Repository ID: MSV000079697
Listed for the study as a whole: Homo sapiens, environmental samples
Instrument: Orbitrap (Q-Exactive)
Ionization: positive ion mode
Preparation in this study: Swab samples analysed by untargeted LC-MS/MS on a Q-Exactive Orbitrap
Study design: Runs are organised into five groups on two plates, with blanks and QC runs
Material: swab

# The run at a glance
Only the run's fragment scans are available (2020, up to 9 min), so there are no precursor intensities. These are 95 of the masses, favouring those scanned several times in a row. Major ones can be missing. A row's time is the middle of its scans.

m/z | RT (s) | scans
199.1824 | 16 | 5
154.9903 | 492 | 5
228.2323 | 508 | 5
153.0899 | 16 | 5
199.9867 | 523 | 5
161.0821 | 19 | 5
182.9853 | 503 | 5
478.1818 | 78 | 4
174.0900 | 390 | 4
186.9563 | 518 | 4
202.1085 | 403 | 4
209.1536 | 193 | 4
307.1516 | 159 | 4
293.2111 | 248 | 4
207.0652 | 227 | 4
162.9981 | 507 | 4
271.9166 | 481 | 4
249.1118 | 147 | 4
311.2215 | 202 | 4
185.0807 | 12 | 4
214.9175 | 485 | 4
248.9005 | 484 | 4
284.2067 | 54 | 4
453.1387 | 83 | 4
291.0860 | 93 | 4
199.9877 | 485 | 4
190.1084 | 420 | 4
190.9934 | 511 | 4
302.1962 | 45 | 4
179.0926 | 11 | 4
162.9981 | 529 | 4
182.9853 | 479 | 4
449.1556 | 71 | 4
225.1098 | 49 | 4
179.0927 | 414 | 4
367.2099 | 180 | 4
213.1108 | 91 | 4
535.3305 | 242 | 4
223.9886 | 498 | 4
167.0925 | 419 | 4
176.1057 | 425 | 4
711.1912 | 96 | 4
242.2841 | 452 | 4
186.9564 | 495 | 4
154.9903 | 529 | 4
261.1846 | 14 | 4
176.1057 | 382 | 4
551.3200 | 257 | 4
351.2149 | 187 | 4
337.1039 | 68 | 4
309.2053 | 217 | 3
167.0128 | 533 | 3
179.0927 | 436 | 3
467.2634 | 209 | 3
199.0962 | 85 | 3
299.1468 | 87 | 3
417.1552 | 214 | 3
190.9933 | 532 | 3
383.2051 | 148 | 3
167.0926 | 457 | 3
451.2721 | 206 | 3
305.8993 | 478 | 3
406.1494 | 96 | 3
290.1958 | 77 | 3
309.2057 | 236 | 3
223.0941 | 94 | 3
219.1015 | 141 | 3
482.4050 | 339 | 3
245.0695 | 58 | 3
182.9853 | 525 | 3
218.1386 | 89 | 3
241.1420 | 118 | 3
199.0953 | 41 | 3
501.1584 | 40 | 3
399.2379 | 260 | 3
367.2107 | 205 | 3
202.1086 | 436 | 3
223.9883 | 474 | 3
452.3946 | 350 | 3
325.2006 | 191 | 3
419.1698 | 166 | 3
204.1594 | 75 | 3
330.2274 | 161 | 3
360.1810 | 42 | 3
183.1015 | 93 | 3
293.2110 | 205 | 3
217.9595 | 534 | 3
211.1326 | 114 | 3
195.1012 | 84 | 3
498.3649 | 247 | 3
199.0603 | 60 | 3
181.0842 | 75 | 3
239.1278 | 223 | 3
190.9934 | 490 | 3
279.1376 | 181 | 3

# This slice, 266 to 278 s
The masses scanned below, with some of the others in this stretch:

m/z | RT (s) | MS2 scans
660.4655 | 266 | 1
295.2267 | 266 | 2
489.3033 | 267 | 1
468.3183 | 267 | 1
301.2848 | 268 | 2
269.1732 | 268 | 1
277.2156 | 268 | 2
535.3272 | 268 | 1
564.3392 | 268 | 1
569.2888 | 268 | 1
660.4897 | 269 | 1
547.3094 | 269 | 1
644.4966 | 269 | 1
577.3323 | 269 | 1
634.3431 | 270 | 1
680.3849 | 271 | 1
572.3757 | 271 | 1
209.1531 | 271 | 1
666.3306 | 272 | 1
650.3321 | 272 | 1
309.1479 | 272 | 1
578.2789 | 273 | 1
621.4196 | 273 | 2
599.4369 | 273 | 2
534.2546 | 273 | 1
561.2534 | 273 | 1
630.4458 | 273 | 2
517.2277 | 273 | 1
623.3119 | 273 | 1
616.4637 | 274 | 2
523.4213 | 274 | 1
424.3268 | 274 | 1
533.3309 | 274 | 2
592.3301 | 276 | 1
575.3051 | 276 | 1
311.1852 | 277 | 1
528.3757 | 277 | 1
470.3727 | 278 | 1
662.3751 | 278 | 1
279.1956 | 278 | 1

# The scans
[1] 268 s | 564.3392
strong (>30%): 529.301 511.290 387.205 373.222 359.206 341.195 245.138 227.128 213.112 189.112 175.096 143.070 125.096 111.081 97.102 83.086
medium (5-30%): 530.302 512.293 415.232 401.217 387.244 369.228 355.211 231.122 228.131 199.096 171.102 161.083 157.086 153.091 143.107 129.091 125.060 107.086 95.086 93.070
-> Best ion formula, uncertain: C27H50NO11+.
Peak assignments: 529.301 C27H45O10+ loss of H2O + NH3; 511.290 C27H43O9+ loss of 2 H2O + NH3; 415.232 C21H35O8+; 401.217 C20H33O8+; 373.222 C19H33O7+; 369.228 C20H33O6+; 359.206 C18H31O7+; 355.211 C19H31O6+; 341.195 C18H29O6+; 245.138 C12H21O5+; 231.122 C11H19O5+; 227.128 C12H19O4+; 213.112 C11H17O4+; 199.096 C10H15O4+; 189.112 C9H17O4+; 175.096 C8H15O4+; 171.102 C9H15O3+; 161.083 C10H11NO+•; 157.086 C8H13O3+; 153.091 C9H13O2+; 143.107 C8H15O2+; 143.070 C7H11O3+; 129.091 C7H13O2+; 125.060 C7H9O2+; 111.081 C7H11O+; 107.086 C8H11+; 97.102 C7H13+; 95.086 C7H11+; 93.070 C7H9+; 83.086 C6H11+

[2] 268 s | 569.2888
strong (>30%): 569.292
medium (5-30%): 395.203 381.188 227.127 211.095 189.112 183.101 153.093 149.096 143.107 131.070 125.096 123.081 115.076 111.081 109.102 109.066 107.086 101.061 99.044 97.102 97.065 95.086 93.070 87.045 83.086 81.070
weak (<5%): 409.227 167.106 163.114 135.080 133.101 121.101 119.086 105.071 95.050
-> Fragments with one fitting formula: 149.096 C10H13O+, 143.107 C8H15O2+, 133.101 C10H13+, 131.070 C6H11O3+, 121.101 C9H13+, 119.086 C9H11+, 115.076 C6H11O2+, 111.081 C7H11O+, 109.102 C8H13+, 107.086 C8H11+, 99.044 C5H7O2+, 97.102 C7H13+, 97.065 C6H9O+, 95.086 C7H11+, 95.050 C6H7O+, 93.070 C7H9+, 87.045 C4H7O2+, 83.086 C6H11+, 81.070 C6H9+. No formula scored well. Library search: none.

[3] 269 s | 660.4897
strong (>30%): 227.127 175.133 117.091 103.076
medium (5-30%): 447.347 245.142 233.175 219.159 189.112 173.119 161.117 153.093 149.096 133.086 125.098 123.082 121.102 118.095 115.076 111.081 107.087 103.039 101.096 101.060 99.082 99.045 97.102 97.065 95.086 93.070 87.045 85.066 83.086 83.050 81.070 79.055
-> Likely formula C32H66O12 ([M+NH4]+, ion C32H70NO12+). This scan alone may not settle the call. Estimated probability 0.90.
Peak assignments: 233.175 C12H25O4+; 227.127 C12H19O4+; 219.159 C11H23O4+; 189.112 C9H17O4+; 175.133 C9H19O3+; 173.119 C12H15N+•; 161.117 C8H17O3+; 149.096 C10H13O+; 133.086 C6H13O3+; 121.102 C9H13+; 117.091 C6H13O2+; 115.076 C6H11O2+; 111.081 C7H11O+; 103.076 C5H11O2+; 103.039 C4H7O3+; 101.096 C6H13O+; 101.060 C5H9O2+; 99.045 C5H7O2+; 97.102 C7H13+; 97.065 C6H9O+; 95.086 C7H11+; 93.070 C7H9+; 87.045 C4H7O2+; 83.086 C6H11+; 81.070 C6H9+; 79.055 C6H7+
Ranked candidates for C32H66O12 [M+NH4]+: 8% CC(O)COC(C)COC(C)COC(C)COC(C)COC(C)COC(C)COC(C)COC(C)COC(C)COCCO (in silico); 5% CC(CO)OCC(C)OCC(C)OCC(C)OCC(C)OCC(C)OCC(C)OCC(C)OCC(C)OCC(C)OCCO (in silico); 3% CCOCC(O)COC(C)COC(C)COC(C)COC(C)COC(C)COC(C)COC(C)COC(C)COC(C)CO; 84% not listed

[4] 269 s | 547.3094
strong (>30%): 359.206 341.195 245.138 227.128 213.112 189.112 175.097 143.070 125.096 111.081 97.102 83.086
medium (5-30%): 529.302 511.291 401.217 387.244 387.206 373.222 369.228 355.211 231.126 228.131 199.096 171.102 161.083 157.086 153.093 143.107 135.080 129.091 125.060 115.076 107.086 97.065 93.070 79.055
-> Best ion formula, uncertain: C27H47O11+.
Peak assignments: 529.302 C27H45O10+ loss of H2O; 511.291 C27H43O9+ loss of 2 H2O; 401.217 C20H33O8+; 373.222 C19H33O7+; 369.228 C20H33O6+; 359.206 C18H31O7+; 355.211 C19H31O6+; 341.195 C18H29O6+; 245.138 C12H21O5+; 227.128 C12H19O4+; 213.112 C11H17O4+; 199.096 C10H15O4+; 189.112 C9H17O4+; 175.097 C8H15O4+; 171.102 C9H15O3+; 157.086 C8H13O3+; 143.107 C8H15O2+; 143.070 C7H11O3+; 129.091 C7H13O2+; 125.060 C7H9O2+; 115.076 C6H11O2+; 111.081 C7H11O+; 107.086 C8H11+; 97.102 C7H13+; 97.065 C6H9O+; 93.070 C7H9+; 83.086 C6H11+; 79.055 C6H7+

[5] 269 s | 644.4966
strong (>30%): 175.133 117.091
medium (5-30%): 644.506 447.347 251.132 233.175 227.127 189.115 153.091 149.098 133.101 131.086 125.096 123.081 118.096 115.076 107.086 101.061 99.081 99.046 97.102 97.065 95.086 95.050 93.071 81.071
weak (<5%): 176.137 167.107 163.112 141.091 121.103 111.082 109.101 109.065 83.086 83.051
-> Fragments with one fitting formula: 133.101 C10H13+, 131.086 C10H11+, 117.091 C6H13O2+, 115.076 C6H11O2+, 107.086 C8H11+, 99.081 C6H11O+, 97.102 C7H13+, 97.065 C6H9O+, 95.086 C7H11+, 95.050 C6H7O+, 81.071 C6H9+. No formula scored well. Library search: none.

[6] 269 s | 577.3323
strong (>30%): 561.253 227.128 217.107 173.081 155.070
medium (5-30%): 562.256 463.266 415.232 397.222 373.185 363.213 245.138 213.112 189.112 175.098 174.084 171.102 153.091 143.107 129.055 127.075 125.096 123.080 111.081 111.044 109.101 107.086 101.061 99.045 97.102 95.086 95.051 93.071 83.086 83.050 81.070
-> Fragments with one fitting formula: 171.102 C9H15O3+, 155.070 C8H11O3+, 143.107 C8H15O2+, 129.055 C6H9O3+, 127.075 C7H11O2+, 111.081 C7H11O+, 111.044 C6H7O2+, 109.101 C8H13+, 107.086 C8H11+, 99.045 C5H7O2+, 97.102 C7H13+, 95.086 C7H11+, 83.086 C6H11+, 83.050 C5H7O+, 81.070 C6H9+. No formula scored well. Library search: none.

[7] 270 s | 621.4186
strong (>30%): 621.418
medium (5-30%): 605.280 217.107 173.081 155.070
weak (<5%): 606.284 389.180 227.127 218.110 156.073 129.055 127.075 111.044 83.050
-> PPG (10), CC(O)COC(C)COC(C)COC(C)COC(C)COC(C)COC(C)COC(C)COC(C)COC(C)CO or a close isomer (C30H62O11, [M+Na]+). This ion alone may not settle the call. Estimated probability 0.91.
Peak assignments: 621.418 precursor; 217.107 C10H17O5+; 173.081 C8H13O4+; 155.070 C8H11O3+; 129.055 C6H9O3+; 127.075 C7H11O2+; 111.044 C6H7O2+; 83.050 C5H7O+

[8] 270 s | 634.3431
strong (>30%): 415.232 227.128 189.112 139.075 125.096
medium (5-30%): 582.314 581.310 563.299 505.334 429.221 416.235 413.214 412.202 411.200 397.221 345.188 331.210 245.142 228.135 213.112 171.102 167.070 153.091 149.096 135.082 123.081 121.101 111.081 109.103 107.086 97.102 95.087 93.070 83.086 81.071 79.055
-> Best ion formula, uncertain: C30H52NO13+. Estimated probability 0.69.
Peak assignments: 415.232 C21H35O8+; 411.200 C21H31O8+; 397.221 C21H33O7+; 245.142 C15H19NO2+•; 227.128 C12H19O4+; 213.112 C11H17O4+; 189.112 C9H17O4+; 171.102 C9H15O3+; 167.070 C9H11O3+; 153.091 C9H13O2+; 149.096 C10H13O+; 139.075 C8H11O2+; 121.101 C9H13+; 111.081 C7H11O+; 107.086 C8H11+; 97.102 C7H13+; 93.070 C7H9+; 83.086 C6H11+; 81.071 C6H9+; 79.055 C6H7+

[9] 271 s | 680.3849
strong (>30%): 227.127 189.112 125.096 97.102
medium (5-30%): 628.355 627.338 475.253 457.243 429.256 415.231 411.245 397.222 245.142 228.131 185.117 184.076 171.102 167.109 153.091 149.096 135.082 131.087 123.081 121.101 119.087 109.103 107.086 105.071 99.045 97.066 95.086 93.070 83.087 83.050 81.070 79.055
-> Best ion formula, uncertain: C32H58NO14+.
Peak assignments: 628.355 C28H54NO14+ loss of C4H4; 627.338 C32H51O12+ loss of 2 H2O + NH3; 475.253 C23H39O10+; 457.243 C23H37O9+; 397.222 C21H33O7+; 245.142 C15H19NO2+•; 227.127 C12H19O4+; 189.112 C9H17O4+; 185.117 C10H17O3+; 184.076 C12H10NO+; 171.102 C9H15O3+; 153.091 C9H13O2+; 149.096 C10H13O+; 121.101 C9H13+; 107.086 C8H11+; 97.102 C7H13+; 95.086 C7H11+; 93.070 C7H9+; 81.070 C6H9+

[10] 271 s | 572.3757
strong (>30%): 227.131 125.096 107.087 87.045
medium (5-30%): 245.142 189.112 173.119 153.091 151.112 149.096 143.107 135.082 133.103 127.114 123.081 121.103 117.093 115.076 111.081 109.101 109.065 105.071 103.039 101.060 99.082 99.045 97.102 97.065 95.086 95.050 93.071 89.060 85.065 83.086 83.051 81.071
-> Best ion formula, uncertain: C30H54NO9+. This spectrum alone may not be enough to confirm it. Estimated probability 0.59.
Peak assignments: 245.142 C15H19NO2+•; 227.131 C15H17NO+•; 189.112 C9H17O4+; 173.119 C12H15N+•; 153.091 C9H13O2+; 151.112 C10H15O+; 149.096 C10H13O+; 143.107 C8H15O2+; 115.076 C6H11O2+; 111.081 C7H11O+; 109.101 C8H13+; 109.065 C7H9O+; 103.039 C4H7O3+; 101.060 C5H9O2+; 99.045 C5H7O2+; 97.102 C7H13+; 97.065 C6H9O+; 95.086 C7H11+; 95.050 C6H7O+; 89.060 C4H9O2+; 87.045 C4H7O2+; 85.065 C5H9O+; 83.086 C6H11+; 81.071 C6H9+

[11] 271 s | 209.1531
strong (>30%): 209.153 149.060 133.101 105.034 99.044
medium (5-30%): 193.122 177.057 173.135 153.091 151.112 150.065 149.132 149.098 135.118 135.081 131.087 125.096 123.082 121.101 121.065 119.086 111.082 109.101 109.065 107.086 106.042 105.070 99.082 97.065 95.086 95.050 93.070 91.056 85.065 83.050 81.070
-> Likely formula C13H20O2 ([M+H]+, ion C13H21O2+). Estimated probability 0.82.
Peak assignments: 209.153 precursor; 193.122 C12H17O2+ loss of CH4; 153.091 C9H13O2+ loss of C4H8; 151.112 C10H15O+ loss of C3H6O; 149.132 C11H17+ loss of C2H4O2; 133.101 C10H13+ loss of C3H8O2; 121.101 C9H13+ loss of C4H8O2; 121.065 C8H9O+ loss of C5H12O; 119.086 C9H11+ loss of C4H10O2; 109.101 C8H13+; 109.065 C7H9O+; 107.086 C8H11+; 105.070 C8H9+; 105.034 C7H5O+; 99.044 C5H7O2+; 97.065 C6H9O+; 95.086 C7H11+; 95.050 C6H7O+; 93.070 C7H9+; 85.065 C5H9O+; 83.050 C5H7O+; 81.070 C6H9+
Ranked candidates for C13H20O2 [M+H]+: 6% CC(=O)C=CC12OC1(C)CCCC2(C)C; 6% CC1=CC(=O)CC(C)(C)C1C=CC(C)O; 88% not listed

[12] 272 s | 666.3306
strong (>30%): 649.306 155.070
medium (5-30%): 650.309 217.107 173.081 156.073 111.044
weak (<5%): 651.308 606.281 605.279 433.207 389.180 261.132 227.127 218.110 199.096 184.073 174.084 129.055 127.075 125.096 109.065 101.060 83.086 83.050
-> Likely formula C30H48O15 ([M+NH4]+, ion C30H52NO15+). Estimated probability 0.95. Likely class: Carboxylic acids and derivatives.
Peak assignments: 649.306 C30H49O15+ loss of NH3; 605.279 C28H45O14+ loss of C2H7NO; 389.180 C18H29O9+; 217.107 C10H17O5+; 173.081 C8H13O4+; 155.070 C8H11O3+; 111.044 C6H7O2+; 83.050 C5H7O+
Ranked candidates for C30H48O15 [M+NH4]+: 21% O=C1CCCCC(=O)OCCOCCOC(=O)CCCCC(=O)OCCOCCOC(=O)CCCCC(=O)OCCOCCO1 (in silico); 79% not listed

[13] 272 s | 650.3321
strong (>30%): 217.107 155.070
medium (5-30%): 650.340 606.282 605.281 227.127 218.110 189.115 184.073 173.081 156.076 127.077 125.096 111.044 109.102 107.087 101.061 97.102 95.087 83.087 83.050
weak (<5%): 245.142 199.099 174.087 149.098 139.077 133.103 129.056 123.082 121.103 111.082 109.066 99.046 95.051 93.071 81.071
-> Fragments with one fitting formula: 155.070 C8H11O3+, 111.044 C6H7O2+, 109.102 C8H13+, 97.102 C7H13+, 83.050 C5H7O+. No formula scored well. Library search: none.

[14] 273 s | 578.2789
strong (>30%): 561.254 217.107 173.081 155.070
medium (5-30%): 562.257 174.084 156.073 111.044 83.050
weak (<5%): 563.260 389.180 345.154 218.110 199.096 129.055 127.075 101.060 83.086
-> Likely formula C26H40O13 ([M+NH4]+, ion C26H44NO13+). Estimated probability 0.95.
Peak assignments: 561.254 C26H41O13+ loss of NH3; 217.107 C10H17O5+; 173.081 C8H13O4+; 155.070 C8H11O3+; 129.055 C6H9O3+; 111.044 C6H7O2+; 101.060 C5H9O2+; 83.050 C5H7O+

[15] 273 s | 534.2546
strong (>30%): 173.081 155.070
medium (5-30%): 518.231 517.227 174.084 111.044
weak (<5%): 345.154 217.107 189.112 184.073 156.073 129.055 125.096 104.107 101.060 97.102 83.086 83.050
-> Likely formula C24H36O12 ([M+NH4]+, ion C24H40NO12+). Estimated probability 0.91.
Peak assignments: 517.227 C24H37O12+ loss of NH3; 217.107 C10H17O5+; 173.081 C8H13O4+; 155.070 C8H11O3+; 111.044 C6H7O2+
Ranked candidates for C24H36O12 [M+NH4]+: 22% O=C1CCCCC(=O)OCCOC(=O)CCCCC(=O)OCCOC(=O)CCCCC(=O)OCCO1 (in silico); 78% not listed

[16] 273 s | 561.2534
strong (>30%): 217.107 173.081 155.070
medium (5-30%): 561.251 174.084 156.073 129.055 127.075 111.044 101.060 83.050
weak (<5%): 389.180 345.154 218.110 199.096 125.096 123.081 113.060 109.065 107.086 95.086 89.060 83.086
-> Appears at about the same time as scan 14, and together they fit one molecule, C26H40O13, as [M+NH4]+ there and [M+H]+ here. Without that clue: Formula candidates: C26H41O13+ 0.79. The first would be C26H40O13 as [M+H]+. If C26H41O13+: peaks explained: 389.180 C18H29O9+, 217.107 C10H17O5+, 173.081 C8H13O4+, 155.070 C8H11O3+, 129.055 C6H9O3+, 127.075 C7H11O2+, 111.044 C6H7O2+, 101.060 C5H9O2+, 83.050 C5H7O+. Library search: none.

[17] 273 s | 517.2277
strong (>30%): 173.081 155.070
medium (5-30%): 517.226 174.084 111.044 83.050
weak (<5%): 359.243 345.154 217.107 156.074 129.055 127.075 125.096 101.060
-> Appears at about the same time as scan 15, and the two masses fit one molecule, C24H36O12, as [M+NH4]+ there and [M+H]+ here. That would make the ion C24H37O12+.
Peak assignments: 517.226 precursor; 217.107 C10H17O5+; 173.081 C8H13O4+; 155.070 C8H11O3+; 129.055 C6H9O3+; 111.044 C6H7O2+; 101.060 C5H9O2+; 83.050 C5H7O+
Ranked candidates for C24H36O12 [M+H]+: 20% O=C1CCCCC(=O)OCCOC(=O)CCCCC(=O)OCCOC(=O)CCCCC(=O)OCCO1 (in silico); 80% not listed

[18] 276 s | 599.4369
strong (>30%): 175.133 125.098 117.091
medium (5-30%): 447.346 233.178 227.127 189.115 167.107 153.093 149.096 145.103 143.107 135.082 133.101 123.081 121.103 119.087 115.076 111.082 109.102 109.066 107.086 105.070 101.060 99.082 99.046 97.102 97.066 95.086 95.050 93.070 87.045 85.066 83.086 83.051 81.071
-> Appears at about the same time as scan 7, and together they fit one molecule, C30H62O11, as [M+Na]+ there and [M+H]+ here. [M+H]+ of C30H62O11; probably PPG (10), CC(O)COC(C)COC(C)COC(C)COC(C)COC(C)COC(C)COC(C)COC(C)COC(C)CO or a near isomer. This scan alone may not settle the call. Estimated probability 0.89.
Peak assignments: 227.127 C12H19O4+; 175.133 C9H19O3+; 167.107 C10H15O2+; 149.096 C10H13O+; 143.107 C8H15O2+; 133.101 C10H13+; 117.091 C6H13O2+; 115.076 C6H11O2+; 109.102 C8H13+; 107.086 C8H11+; 105.070 C8H9+; 101.060 C5H9O2+; 97.102 C7H13+; 95.086 C7H11+; 95.050 C6H7O+; 93.070 C7H9+; 87.045 C4H7O2+; 83.086 C6H11+
Ranked candidates for C30H62O11 [M+H]+: 46% PPG (10), CC(O)COC(C)COC(C)COC(C)COC(C)COC(C)COC(C)COC(C)COC(C)COC(C)CO; 8% CC(O)COC(C)COC(C)COC(C)COC(C)COCC(C)OCC(C)OCC(C)OCC(C)OCC(C)O; 46% not listed

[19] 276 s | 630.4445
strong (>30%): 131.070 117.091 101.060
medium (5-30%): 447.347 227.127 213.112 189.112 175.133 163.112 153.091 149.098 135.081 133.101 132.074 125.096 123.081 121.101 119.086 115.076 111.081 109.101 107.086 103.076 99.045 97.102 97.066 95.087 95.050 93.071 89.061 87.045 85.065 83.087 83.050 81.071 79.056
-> Best ion formula, uncertain: C30H64NO12+. This scan alone may not settle the call. Estimated probability 0.57.
Peak assignments: 227.127 C12H19O4+; 213.112 C11H17O4+; 189.112 C9H17O4+; 175.133 C9H19O3+; 163.112 C11H15O+; 153.091 C9H13O2+; 133.101 C10H13+; 131.070 C6H11O3+; 121.101 C9H13+; 119.086 C9H11+; 117.091 C6H13O2+; 115.076 C6H11O2+; 111.081 C7H11O+; 109.101 C8H13+; 107.086 C8H11+; 103.076 C5H11O2+; 101.060 C5H9O2+; 99.045 C5H7O2+; 97.102 C7H13+; 95.050 C6H7O+; 87.045 C4H7O2+; 85.065 C5H9O+; 83.050 C5H7O+; 81.071 C6H9+

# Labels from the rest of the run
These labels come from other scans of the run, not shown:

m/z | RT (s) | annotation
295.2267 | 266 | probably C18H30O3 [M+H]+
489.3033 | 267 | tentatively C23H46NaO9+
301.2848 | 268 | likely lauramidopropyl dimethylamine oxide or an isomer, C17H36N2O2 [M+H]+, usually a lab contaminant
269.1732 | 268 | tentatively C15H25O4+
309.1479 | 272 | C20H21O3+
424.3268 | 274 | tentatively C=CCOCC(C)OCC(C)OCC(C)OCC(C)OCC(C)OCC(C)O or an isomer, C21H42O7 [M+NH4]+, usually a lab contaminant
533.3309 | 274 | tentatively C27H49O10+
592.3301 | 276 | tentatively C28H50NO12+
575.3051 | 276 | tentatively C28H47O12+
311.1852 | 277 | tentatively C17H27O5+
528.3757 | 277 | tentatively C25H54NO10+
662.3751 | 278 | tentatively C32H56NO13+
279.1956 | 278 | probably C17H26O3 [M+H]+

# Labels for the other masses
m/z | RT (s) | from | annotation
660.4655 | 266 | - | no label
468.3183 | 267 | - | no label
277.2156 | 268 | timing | probably [M+H-H2O]+ of the molecule that gives 295.2267 (C18H30O3)
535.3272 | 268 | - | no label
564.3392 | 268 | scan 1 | tentatively C27H50NO11+
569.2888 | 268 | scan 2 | no label
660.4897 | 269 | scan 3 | probably C32H66O12 [M+NH4]+
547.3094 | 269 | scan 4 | tentatively C27H47O11+
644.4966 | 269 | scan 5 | no label
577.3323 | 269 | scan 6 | no label
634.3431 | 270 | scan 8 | tentatively C30H52NO13+
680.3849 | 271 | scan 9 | tentatively C32H58NO14+
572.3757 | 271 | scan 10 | tentatively C30H54NO9+
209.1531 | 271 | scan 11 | probably C13H20O2 [M+H]+
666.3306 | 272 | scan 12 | probably C30H48O15 [M+NH4]+
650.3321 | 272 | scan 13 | no label
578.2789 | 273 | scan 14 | probably C26H40O13 [M+NH4]+
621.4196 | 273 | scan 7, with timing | probably [M+Na]+ of the molecule that gives 599.4369 (likely PPG (10) or an isomer), usually a lab contaminant
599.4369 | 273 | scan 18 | likely PPG (10) or an isomer, C30H62O11 [M+H]+, usually a lab contaminant
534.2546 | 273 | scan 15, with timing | probably [M+NH4]+ of the molecule that gives 517.2277 (C24H36O12)
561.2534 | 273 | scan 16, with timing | probably [M+H]+ of the molecule that gives 578.2789 (C26H40O13)
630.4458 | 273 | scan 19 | tentatively C30H64NO12+
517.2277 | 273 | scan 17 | probably C24H36O12 [M+H]+
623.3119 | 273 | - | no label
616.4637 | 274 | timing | probably [M+NH4]+ of the molecule that gives 599.4369 (likely PPG (10) or an isomer), usually a lab contaminant
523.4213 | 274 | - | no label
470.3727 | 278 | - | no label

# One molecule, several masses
- At 266 s, 2 masses probably come from one molecule, C18H30O3: 295.2267 [M+H]+ and 277.2156 [M+H-H2O]+.
- At 273 s, 2 masses probably come from one molecule, C26H40O13: 578.2789 [M+NH4]+ and 561.2534 [M+H]+.
- At 273 s, 3 masses probably come from one molecule, likely PPG (10) or an isomer (C30H62O11), usually a lab contaminant: 599.4369 [M+H]+, 621.4196 [M+Na]+ and 616.4637 [M+NH4]+.
- At 273 s, 2 masses probably come from one molecule, C24H36O12: 517.2277 [M+H]+ and 534.2546 [M+NH4]+.